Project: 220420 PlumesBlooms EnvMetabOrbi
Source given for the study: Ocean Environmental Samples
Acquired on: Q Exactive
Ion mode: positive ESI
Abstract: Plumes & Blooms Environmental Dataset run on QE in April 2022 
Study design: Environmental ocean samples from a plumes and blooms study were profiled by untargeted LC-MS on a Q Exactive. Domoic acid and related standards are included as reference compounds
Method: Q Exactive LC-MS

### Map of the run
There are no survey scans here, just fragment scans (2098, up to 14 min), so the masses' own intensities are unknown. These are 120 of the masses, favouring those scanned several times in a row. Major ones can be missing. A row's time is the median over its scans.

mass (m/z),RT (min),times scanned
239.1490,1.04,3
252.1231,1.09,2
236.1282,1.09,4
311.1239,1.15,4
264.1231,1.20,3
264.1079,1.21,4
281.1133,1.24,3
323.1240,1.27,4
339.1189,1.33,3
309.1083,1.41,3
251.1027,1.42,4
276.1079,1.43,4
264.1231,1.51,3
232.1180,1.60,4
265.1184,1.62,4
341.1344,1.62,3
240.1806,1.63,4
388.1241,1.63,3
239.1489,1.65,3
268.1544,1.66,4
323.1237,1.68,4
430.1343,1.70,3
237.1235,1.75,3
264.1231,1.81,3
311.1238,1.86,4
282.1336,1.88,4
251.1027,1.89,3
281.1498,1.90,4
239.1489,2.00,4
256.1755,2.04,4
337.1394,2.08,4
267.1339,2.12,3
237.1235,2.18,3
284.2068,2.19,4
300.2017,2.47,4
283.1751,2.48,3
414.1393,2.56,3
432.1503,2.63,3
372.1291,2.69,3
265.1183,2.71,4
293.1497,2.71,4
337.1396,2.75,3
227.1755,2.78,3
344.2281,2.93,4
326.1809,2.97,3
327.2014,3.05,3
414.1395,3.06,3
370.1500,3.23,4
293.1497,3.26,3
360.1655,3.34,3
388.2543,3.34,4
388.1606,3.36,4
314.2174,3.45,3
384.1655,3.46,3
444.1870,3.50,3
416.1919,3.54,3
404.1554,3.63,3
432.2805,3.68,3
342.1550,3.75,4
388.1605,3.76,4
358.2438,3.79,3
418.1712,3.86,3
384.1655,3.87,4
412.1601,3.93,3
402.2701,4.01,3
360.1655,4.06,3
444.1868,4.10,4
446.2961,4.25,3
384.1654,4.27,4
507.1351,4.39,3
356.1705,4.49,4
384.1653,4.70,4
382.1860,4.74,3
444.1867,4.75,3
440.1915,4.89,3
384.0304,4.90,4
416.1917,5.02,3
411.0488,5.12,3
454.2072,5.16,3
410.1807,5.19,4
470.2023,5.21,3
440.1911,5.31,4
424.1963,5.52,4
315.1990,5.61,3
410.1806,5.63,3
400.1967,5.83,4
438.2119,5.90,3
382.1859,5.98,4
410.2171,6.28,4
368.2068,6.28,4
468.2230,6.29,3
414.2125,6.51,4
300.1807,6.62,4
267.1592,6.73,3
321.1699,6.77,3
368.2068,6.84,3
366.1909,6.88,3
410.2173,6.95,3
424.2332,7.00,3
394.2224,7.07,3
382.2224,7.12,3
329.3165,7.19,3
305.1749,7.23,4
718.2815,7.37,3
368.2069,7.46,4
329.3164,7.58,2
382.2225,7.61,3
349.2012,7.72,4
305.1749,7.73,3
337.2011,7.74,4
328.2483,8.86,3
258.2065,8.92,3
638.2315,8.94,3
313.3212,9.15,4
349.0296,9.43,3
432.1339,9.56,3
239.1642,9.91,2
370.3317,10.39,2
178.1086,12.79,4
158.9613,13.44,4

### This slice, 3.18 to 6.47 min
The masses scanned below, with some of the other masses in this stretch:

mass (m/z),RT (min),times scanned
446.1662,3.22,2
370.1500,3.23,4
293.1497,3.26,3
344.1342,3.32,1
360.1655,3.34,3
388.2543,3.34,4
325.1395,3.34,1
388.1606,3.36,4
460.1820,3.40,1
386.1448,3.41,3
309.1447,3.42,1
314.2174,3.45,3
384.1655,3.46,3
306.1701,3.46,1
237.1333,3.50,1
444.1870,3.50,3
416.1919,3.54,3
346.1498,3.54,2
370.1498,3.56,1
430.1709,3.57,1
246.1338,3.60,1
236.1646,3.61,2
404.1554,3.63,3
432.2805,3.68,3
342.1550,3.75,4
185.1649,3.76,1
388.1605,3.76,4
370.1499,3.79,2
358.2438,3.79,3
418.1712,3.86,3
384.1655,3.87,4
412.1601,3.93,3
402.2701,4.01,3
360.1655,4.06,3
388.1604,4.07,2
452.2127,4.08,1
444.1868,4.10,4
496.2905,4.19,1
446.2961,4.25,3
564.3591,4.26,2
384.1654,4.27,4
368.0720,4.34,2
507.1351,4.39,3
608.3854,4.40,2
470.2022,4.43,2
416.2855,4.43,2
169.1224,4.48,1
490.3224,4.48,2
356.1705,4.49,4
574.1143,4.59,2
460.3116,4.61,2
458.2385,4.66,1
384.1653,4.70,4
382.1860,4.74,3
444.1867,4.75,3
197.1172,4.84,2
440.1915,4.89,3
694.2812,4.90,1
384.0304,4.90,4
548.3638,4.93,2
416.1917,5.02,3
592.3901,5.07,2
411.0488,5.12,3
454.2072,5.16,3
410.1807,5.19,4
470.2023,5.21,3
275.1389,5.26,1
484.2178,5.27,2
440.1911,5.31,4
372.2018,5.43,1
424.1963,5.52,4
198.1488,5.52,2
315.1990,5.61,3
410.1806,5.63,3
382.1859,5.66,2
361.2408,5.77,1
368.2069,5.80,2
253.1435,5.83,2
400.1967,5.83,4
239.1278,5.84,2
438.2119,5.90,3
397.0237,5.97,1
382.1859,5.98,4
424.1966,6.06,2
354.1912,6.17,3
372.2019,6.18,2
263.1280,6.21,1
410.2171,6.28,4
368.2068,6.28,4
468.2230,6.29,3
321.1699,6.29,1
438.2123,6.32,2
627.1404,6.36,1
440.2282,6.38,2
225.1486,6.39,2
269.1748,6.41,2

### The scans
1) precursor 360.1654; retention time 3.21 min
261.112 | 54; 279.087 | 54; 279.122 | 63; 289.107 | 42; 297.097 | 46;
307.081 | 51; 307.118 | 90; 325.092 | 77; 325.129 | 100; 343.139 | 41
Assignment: The ion is C16H26NO8+. (p = 1.00).
Peak formulas, by exact mass: 261.112: C15H17O4+ | 279.087: C14H15O6+ | 279.122: C15H19O5+ | 289.107: C16H17O5+ | 297.097: C14H17O7+ | 307.118: C16H19O6+ | 325.129: C16H21O7+ | 343.139: C16H23O8+

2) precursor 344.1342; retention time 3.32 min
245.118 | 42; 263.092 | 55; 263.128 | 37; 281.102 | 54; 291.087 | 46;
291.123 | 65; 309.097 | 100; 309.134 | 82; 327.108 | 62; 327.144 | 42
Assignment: C15H22NO8+; most likely C15H18O8 as [M+NH4]+. No structure assigned. (p = 0.97).
Peak formulas, by exact mass: 263.092: C14H15O5+ | 281.102: C14H17O6+ | 291.087: C15H15O6+ | 309.097: C15H17O7+ | 327.108: C15H19O8+

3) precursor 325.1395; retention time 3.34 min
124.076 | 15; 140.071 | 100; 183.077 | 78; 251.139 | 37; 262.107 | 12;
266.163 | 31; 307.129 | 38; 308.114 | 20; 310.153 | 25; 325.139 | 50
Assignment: The ion is C15H21N2O6+. (p = 0.98).
Peak formulas, by exact mass: 124.076: C7H10NO+ | 140.071: C7H10NO2+ | 183.077: C8H11N2O3+ | 251.139: C13H19N2O3+ | 262.107: C14H16NO4+ | 307.129: C15H19N2O5+ | 325.139: precursor

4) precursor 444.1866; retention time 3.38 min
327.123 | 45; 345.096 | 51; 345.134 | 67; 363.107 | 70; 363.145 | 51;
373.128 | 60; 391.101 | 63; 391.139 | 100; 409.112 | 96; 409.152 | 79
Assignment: The ion is C20H30NO10+. (p = 1.00).
Peak formulas, by exact mass: 327.123: C19H19O5+ | 345.096: C18H17O7+ | 345.134: C19H21O6+ | 363.107: C18H19O8+ | 363.145: C19H23O7+ | 373.128: C20H21O7+ | 391.139: C20H23O8+

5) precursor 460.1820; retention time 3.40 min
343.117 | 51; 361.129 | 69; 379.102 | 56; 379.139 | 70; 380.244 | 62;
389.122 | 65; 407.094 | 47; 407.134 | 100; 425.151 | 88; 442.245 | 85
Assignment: The ion is C20H30NO11+. (p = 0.97).
Peak formulas, by exact mass: 343.117: C19H19O6+ | 361.129: C19H21O7+ | 379.102: C18H19O9+ | 379.139: C19H23O8+ | 389.122: C20H21O8+ | 407.134: C20H23O9+

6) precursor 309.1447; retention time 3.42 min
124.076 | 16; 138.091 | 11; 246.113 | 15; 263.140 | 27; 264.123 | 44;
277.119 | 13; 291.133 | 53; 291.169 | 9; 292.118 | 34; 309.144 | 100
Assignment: The ion is C15H21N2O5+. (p = 0.99).
Peak formulas, by exact mass: 124.076: C7H10NO+ | 138.091: C8H12NO+ | 246.113: C14H16NO3+ | 263.140: C14H19N2O3+ | 264.123: C14H18NO4+ | 277.119: C14H17N2O4+ | 291.133: C15H19N2O4+ | 292.118: C15H18NO5+ | 309.144: precursor

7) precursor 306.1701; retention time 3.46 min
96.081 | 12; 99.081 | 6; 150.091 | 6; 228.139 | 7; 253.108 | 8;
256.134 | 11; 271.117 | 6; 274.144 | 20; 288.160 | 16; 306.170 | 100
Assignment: C17H24NO4+; most likely C17H23NO4 as [M+H]+. No structure assigned. (p = 0.85).
Peak formulas, by exact mass: 96.081: C6H10N+ | 99.081: C6H11O+ | 150.091: C9H12NO+ | 228.139: C15H18NO+ | 256.134: C16H18NO2+ | 274.144: C16H20NO3+ | 288.160: C17H22NO3+ | 306.170: precursor

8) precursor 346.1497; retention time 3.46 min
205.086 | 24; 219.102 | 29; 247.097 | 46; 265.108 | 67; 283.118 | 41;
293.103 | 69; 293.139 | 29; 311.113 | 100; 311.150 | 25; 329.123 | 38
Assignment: C15H24NO8+; most likely C15H20O8 as [M+NH4]+. No structure assigned. (p = 1.00).
Peak formulas, by exact mass: 205.086: C12H13O3+ | 219.102: C13H15O3+ | 247.097: C14H15O4+ | 265.108: C14H17O5+ | 283.118: C14H19O6+ | 293.103: C15H17O6+ | 311.113: C15H19O7+ | 329.123: C15H21O8+

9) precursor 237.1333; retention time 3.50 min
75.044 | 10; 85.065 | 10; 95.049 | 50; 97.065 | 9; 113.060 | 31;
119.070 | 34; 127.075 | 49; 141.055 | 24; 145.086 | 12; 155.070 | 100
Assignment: C10H21O6+; most likely C10H20O6 as [M+H]+. No structure assigned. (p = 0.99).
Peak formulas, by exact mass: 75.044: C3H7O2+ | 85.065: C5H9O+ | 95.049: C6H7O+ | 97.065: C6H9O+ | 113.060: C6H9O2+ | 119.070: C5H11O3+ | 127.075: C7H11O2+ | 141.055: C7H9O3+ | 145.086: C7H13O3+ | 155.070: C8H11O3+

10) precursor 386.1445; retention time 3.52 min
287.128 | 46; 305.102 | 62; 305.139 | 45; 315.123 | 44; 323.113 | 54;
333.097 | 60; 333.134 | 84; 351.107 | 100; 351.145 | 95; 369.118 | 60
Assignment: C17H24NO9+; most likely C17H20O9 as [M+NH4]+. No structure assigned. (p = 0.96).
Peak formulas, by exact mass: 305.102: C16H17O6+ | 323.113: C16H19O7+ | 333.097: C17H17O7+ | 351.107: C17H19O8+ | 369.118: C17H21O9+

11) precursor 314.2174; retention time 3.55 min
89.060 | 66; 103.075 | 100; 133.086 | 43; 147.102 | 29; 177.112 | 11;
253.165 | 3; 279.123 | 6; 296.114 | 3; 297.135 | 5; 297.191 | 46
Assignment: C13H32NO7+; most likely C13H28O7 as [M+NH4]+. No structure assigned. (p = 1.00).
Peak formulas, by exact mass: 89.060: C4H9O2+ | 103.075: C5H11O2+ | 133.086: C6H13O3+ | 147.102: C7H15O3+ | 297.191: C13H29O7+
Ranked candidates for C13H28O7 [M+NH4]+: hexaethylene glycol monomethyl ether, COCCOCCOCCOCCOCCOCCO, p=46% | none of these, p=54%

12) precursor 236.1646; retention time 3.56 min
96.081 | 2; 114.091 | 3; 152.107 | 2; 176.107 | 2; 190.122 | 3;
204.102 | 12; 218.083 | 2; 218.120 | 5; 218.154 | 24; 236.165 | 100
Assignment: The ion is C14H22NO2+. (p = 1.00).
Peak formulas, by exact mass: 96.081: C6H10N+ | 114.091: C6H12NO+ | 152.107: C9H14NO+ | 176.107: C11H14NO+ | 190.122: C12H16NO+ | 218.154: C14H20NO+ | 236.165: precursor

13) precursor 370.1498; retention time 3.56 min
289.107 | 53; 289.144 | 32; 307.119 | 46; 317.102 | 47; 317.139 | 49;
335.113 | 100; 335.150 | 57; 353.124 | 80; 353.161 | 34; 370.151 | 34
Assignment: The ion is C17H24NO8+. (p = 0.99).
Peak formulas, by exact mass: 289.107: C16H17O5+ | 317.102: C17H17O6+ | 335.113: C17H19O7+ | 370.151: precursor

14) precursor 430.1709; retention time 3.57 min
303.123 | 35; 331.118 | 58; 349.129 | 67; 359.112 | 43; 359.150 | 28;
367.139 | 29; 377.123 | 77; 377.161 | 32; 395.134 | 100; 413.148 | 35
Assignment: C19H28NO10+; most likely C19H24O10 as [M+NH4]+. No structure assigned. (p = 0.97).
Peak formulas, by exact mass: 303.123: C17H19O5+ | 331.118: C18H19O6+ | 349.129: C18H21O7+ | 359.112: C19H19O7+ | 367.139: C18H23O8+ | 377.123: C19H21O8+ | 395.134: C19H23O9+

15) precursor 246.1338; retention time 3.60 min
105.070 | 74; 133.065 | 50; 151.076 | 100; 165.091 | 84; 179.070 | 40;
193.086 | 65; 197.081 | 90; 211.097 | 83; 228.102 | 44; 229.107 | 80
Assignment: The ion is C11H20NO5+. (p = 1.00).
Peak formulas, by exact mass: 105.070: C8H9+ | 133.065: C9H9O+ | 151.076: C9H11O2+ | 165.091: C10H13O2+ | 179.070: C10H11O3+ | 193.086: C11H13O3+ | 197.081: C10H13O4+ | 211.097: C11H15O4+ | 229.107: C11H17O5+

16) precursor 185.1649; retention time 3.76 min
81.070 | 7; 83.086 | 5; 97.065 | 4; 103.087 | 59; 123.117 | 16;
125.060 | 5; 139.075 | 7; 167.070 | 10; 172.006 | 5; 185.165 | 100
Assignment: The ion is C10H21N2O+. (p = 0.91).
Peak formulas, by exact mass: 81.070: C6H9+ | 83.086: C6H11+ | 97.065: C6H9O+ | 103.087: C4H11N2O+ | 123.117: C9H15+ | 185.165: precursor

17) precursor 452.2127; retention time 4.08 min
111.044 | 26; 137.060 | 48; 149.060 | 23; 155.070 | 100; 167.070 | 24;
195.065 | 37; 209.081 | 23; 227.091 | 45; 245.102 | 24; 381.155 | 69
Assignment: C19H34NO11+; most likely C19H30O11 as [M+NH4]+. No structure assigned. (p = 1.00).
Peak formulas, by exact mass: 111.044: C6H7O2+ | 137.060: C8H9O2+ | 149.060: C9H9O2+ | 155.070: C8H11O3+ | 167.070: C9H11O3+ | 195.065: C10H11O4+ | 209.081: C11H13O4+ | 227.091: C11H15O5+ | 245.102: C11H17O6+ | 381.155: C19H25O8+

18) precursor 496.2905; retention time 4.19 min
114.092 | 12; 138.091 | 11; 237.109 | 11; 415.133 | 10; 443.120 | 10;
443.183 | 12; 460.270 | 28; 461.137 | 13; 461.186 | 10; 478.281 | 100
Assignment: Neutral losses: H2O to 478.281, 2 H2O to 460.270. Tentative formulas, best first: C26H42NO8+ 0.88. Assuming C26H42NO8+: peaks explained: 478.281 C26H40NO7+, 460.270 C26H38NO6+, 138.091 C8H12NO+, 114.092 C6H12NO+. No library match.

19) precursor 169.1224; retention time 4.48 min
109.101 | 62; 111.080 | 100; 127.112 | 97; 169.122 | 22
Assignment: The ion is C10H17O2+. (p = 1.00).
Peak formulas, by exact mass: 109.101: C8H13+ | 111.080: C7H11O+ | 127.112: C8H15O+ | 169.122: precursor

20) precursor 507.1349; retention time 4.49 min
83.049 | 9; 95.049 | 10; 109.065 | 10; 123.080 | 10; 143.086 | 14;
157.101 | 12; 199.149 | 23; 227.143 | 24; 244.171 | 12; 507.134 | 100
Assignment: Precursor ion composition C20H27O15+; no structure assigned.
Peak formulas, by exact mass: 83.049: C5H7O+ | 95.049: C6H7O+ | 109.065: C7H9O+ | 123.080: C8H11O+ | 143.086: C11H11+ | 157.101: C12H13+ | 199.149: C15H19+ | 227.143: C16H19O+ | 507.134: precursor

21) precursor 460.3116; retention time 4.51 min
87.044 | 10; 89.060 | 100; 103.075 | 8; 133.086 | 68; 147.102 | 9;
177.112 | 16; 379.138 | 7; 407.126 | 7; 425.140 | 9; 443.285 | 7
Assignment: C20H46NO10+; most likely C20H42O10 as [M+NH4]+. No structure assigned. (p = 0.95). Class: Organooxygen compounds.
Peak formulas, by exact mass: 87.044: C4H7O2+ | 89.060: C4H9O2+ | 103.075: C5H11O2+ | 133.086: C6H13O3+ | 147.102: C7H15O3+ | 177.112: C8H17O4+ | 443.285: C20H43O10+

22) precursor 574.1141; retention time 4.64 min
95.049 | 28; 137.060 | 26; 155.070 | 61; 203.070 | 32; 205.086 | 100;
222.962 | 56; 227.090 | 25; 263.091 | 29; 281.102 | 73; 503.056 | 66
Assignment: Fragments with one fitting formula: 155.070 C8H11O3+, 137.060 C8H9O2+, 95.049 C6H7O+. Tentative formulas, best first: C17H30NNaO17P+ 0.36; C33H20NO9+ 0.29. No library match.

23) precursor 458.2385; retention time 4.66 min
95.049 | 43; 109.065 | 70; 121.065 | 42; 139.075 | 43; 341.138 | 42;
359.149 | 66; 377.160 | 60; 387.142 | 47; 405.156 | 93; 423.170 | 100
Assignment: Tentative composition C22H36NO9+. The call may need more than this one scan. (p = 0.60).
Peak formulas, by exact mass: 95.049: C6H7O+ | 109.065: C7H9O+ | 121.065: C8H9O+ | 139.075: C8H11O2+ | 341.138: C20H21O5+ | 359.149: C20H23O6+ | 377.160: C20H25O7+

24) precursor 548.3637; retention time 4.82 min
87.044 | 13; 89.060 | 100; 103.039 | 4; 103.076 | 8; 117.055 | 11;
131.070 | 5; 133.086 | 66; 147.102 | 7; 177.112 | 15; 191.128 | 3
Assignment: C24H54NO12+; most likely C24H50O12 as [M+NH4]+. No structure assigned. (p = 0.97). Class: Organooxygen compounds.
Peak formulas, by exact mass: 87.044: C4H7O2+ | 89.060: C4H9O2+ | 103.039: C4H7O3+ | 103.076: C5H11O2+ | 117.055: C5H9O3+ | 131.070: C6H11O3+ | 133.086: C6H13O3+ | 147.102: C7H15O3+ | 177.112: C8H17O4+

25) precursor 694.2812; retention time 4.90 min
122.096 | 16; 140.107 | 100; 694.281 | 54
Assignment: Fragments with one fitting formula: 140.107 C8H14NO+, 122.096 C8H12N+. Tentative formulas, best first: C44H40NO7+ 0.15. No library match.

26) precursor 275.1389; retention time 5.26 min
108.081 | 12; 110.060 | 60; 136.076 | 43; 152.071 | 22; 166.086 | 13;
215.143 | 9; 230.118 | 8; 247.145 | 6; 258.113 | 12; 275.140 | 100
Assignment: The ion is C15H19N2O3+. (p = 0.94).
Peak formulas, by exact mass: 108.081: C7H10N+ | 110.060: C6H8NO+ | 136.076: C8H10NO+ | 152.071: C8H10NO2+ | 166.086: C9H12NO2+ | 230.118: C14H16NO2+ | 247.145: C14H19N2O2+ | 258.113: C15H16NO3+ | 275.140: precursor

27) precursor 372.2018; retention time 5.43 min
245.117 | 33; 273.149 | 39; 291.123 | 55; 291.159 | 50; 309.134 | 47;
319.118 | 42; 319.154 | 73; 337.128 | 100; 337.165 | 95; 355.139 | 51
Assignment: C18H30NO7+; most likely C18H26O7 as [M+NH4]+. No structure assigned. (p = 0.93).
Peak formulas, by exact mass: 245.117: C15H17O3+ | 273.149: C17H21O3+ | 291.123: C16H19O5+ | 291.159: C17H23O4+ | 309.134: C16H21O6+ | 319.154: C18H23O5+ | 337.165: C18H25O6+

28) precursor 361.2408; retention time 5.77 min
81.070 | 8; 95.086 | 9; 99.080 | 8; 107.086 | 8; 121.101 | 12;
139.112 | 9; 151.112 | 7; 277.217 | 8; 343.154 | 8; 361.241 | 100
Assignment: Fragments with one fitting formula: 151.112 C10H15O+, 139.112 C9H15O+, 121.101 C9H13+, 107.086 C8H11+, 99.080 C6H11O+, 95.086 C7H11+, 81.070 C6H9+. Tentative formulas, best first: C19H37O4S+ 0.23. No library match.

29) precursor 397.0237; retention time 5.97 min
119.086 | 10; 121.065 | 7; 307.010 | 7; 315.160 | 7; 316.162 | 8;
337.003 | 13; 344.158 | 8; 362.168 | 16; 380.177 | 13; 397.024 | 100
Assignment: Neutral losses: C2H4O2 to 337.003. Fragments with one fitting formula: 121.065 C8H9O+, 119.086 C9H11+. No formula scored well. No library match.

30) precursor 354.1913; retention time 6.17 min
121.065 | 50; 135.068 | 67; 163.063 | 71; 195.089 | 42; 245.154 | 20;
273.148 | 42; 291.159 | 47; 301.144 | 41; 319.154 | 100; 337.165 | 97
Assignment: The ion is C18H28NO6+. (p = 1.00).
Peak formulas, by exact mass: 121.065: C8H9O+ | 163.063: C9H9NO2+• | 195.089: C10H13NO3+• | 245.154: C16H21O2+ | 273.148: C17H21O3+ | 291.159: C17H23O4+ | 301.144: C18H21O4+ | 319.154: C18H23O5+ | 337.165: C18H25O6+

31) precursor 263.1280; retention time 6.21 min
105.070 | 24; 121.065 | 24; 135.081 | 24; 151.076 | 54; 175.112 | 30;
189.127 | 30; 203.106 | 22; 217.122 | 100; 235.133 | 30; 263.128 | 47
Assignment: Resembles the [M+H]+ spectrum of Terrecyclic Acid (C=C1C(=O)CC2C3CCC(C(=O)O)C12CC3(C)C, m/z 249.1485); the precursor differs by +O -H2. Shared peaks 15, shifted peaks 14. So [M+H]+ of C15H18O4. The formula is firmer than the structure.
Peak formulas, by exact mass: 105.070: C8H9+ | 121.065: C8H9O+ | 135.081: C9H11O+ | 151.076: C9H11O2+ | 175.112: C12H15O+ | 189.127: C13H17O+ | 203.106: C13H15O2+ | 217.122: C14H17O2+ | 235.133: C14H19O3+ | 263.128: precursor

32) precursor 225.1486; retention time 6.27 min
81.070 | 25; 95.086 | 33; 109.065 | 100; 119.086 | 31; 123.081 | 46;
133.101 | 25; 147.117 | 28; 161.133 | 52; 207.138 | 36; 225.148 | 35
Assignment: Level 3: related to the [M+H]+ ion of Walleminone, C=C1CC(O)C(O)C(C)C(=O)CC2C1CC2(C)C, with -C2H4 (-28.0313 Da). 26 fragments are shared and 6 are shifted. Ion C13H21O3+, neutral C13H20O3. Treat the relationship as a lead only.
Peak formulas, by exact mass: 81.070: C6H9+ | 95.086: C7H11+ | 109.065: C7H9O+ | 119.086: C9H11+ | 123.081: C8H11O+ | 133.101: C10H13+ | 147.117: C11H15+ | 161.133: C12H17+ | 207.138: C13H19O2+ | 225.148: precursor

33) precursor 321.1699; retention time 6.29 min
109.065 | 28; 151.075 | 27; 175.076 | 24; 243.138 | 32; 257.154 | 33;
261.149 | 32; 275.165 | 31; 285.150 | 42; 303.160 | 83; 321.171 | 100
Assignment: C18H25O5+; most likely C18H24O5 as [M+H]+. No structure assigned. (p = 0.86).
Peak formulas, by exact mass: 109.065: C7H9O+ | 151.075: C9H11O2+ | 175.076: C11H11O2+ | 243.138: C16H19O2+ | 257.154: C17H21O2+ | 261.149: C16H21O3+ | 275.165: C17H23O3+ | 285.150: C18H21O3+ | 321.171: precursor

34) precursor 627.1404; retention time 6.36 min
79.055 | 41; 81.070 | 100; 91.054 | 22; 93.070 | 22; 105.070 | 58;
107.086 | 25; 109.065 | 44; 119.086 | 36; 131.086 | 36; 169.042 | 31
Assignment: Fragments with one fitting formula: 131.086 C10H11+, 119.086 C9H11+, 109.065 C7H9O+, 107.086 C8H11+, 105.070 C8H9+, 93.070 C7H9+, 91.054 C7H7+, 81.070 C6H9+, 79.055 C6H7+. Possible markers: 91.054 (benzyl or tropylium). No formula scored well. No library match.

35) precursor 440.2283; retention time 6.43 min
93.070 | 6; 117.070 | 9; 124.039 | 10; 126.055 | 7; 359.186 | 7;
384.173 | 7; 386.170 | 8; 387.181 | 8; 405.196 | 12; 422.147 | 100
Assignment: Tentative composition C22H34NO8+. Much of the strong signal is not assigned to this ion.

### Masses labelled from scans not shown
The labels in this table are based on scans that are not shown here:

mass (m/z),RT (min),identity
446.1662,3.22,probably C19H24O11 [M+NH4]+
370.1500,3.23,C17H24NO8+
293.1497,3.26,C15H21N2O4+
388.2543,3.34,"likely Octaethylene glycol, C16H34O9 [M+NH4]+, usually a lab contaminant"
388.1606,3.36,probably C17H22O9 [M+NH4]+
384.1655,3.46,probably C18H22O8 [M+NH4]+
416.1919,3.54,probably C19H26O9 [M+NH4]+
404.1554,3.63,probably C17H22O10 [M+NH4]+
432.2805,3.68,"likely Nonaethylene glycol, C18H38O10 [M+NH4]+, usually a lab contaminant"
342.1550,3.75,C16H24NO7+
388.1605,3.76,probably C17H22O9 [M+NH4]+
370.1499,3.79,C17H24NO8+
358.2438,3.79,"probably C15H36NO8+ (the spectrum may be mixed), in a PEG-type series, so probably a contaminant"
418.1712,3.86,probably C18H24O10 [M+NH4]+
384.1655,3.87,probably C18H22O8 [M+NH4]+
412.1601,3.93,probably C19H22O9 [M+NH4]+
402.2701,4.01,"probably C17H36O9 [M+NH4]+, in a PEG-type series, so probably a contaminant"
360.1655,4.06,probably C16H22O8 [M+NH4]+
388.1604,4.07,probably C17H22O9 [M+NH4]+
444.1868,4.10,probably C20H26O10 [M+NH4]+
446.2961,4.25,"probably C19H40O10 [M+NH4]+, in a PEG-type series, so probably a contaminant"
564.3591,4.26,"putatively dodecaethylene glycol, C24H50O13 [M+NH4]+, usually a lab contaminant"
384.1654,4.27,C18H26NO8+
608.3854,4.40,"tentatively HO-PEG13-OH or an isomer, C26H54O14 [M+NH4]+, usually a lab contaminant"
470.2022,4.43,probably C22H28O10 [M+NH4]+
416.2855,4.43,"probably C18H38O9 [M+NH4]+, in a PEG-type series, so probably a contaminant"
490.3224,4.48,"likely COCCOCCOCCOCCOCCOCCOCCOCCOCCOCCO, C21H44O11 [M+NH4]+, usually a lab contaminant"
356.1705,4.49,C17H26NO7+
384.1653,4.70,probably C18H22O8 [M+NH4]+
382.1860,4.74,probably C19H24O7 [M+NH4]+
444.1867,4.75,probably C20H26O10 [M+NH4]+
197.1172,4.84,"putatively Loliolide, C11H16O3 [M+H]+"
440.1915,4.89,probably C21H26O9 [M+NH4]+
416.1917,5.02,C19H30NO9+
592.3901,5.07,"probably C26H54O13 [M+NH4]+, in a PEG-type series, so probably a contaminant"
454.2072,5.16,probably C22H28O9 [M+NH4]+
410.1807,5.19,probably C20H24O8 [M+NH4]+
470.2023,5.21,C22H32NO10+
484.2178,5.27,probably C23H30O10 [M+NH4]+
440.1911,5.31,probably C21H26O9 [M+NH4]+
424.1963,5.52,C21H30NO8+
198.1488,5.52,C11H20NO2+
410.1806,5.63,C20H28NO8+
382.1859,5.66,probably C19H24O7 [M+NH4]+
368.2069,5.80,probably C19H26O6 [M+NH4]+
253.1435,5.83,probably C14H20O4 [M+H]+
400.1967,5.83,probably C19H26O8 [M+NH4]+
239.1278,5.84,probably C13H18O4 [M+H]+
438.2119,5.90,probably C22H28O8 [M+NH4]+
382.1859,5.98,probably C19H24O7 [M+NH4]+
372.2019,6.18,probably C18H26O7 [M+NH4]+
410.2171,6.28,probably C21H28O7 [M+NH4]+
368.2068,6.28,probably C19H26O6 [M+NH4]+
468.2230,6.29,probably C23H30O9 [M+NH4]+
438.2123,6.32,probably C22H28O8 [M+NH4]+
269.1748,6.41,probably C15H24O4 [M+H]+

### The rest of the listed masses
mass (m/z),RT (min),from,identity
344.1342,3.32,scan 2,probably C15H18O8 [M+NH4]+
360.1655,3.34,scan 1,C16H26NO8+
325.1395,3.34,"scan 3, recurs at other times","C15H21N2O6+ (perhaps background, or a peak's tail)"
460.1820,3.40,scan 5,C20H30NO11+
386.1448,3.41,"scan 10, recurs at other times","probably C17H20O9 [M+NH4]+ (perhaps background, or a peak's tail)"
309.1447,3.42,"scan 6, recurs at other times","C15H21N2O5+ (perhaps background, or a peak's tail)"
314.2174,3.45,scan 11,"probably C13H28O7 [M+NH4]+, in a PEG-type series, so probably a contaminant"
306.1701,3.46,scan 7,probably C17H23NO4 [M+H]+
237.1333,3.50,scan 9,probably C10H20O6 [M+H]+
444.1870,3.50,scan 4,C20H30NO10+
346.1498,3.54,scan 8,probably C15H20O8 [M+NH4]+
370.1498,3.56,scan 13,C17H24NO8+
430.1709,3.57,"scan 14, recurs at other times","probably C19H24O10 [M+NH4]+ (perhaps background, or a peak's tail)"
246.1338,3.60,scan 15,C11H20NO5+
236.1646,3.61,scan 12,C14H22NO2+
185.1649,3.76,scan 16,C10H21N2O+
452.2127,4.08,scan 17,probably C19H30O11 [M+NH4]+
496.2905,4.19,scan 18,no label
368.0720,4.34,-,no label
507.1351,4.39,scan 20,C20H27O15+
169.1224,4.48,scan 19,C10H17O2+
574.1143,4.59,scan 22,no label
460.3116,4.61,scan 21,"probably C20H42O10 [M+NH4]+, in a PEG-type series, so probably a contaminant"
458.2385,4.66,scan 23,tentatively C22H36NO9+
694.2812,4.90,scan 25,no label
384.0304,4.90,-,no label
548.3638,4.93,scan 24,"probably C24H50O12 [M+NH4]+, in a PEG-type series, so probably a contaminant"
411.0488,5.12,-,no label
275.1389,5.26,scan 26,C15H19N2O3+
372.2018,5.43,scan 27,probably C18H26O7 [M+NH4]+
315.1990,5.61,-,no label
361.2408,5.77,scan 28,no label
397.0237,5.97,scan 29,no label
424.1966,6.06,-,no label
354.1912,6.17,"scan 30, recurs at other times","C18H28NO6+ (perhaps background, or a peak's tail)"
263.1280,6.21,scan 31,probably C15H18O4 [M+H]+
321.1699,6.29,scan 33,probably C18H24O5 [M+H]+
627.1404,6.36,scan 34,no label
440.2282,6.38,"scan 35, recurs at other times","tentatively C22H34NO8+ (the spectrum may be mixed) (perhaps background, or a peak's tail)"
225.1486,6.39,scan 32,probably C13H20O3 [M+H]+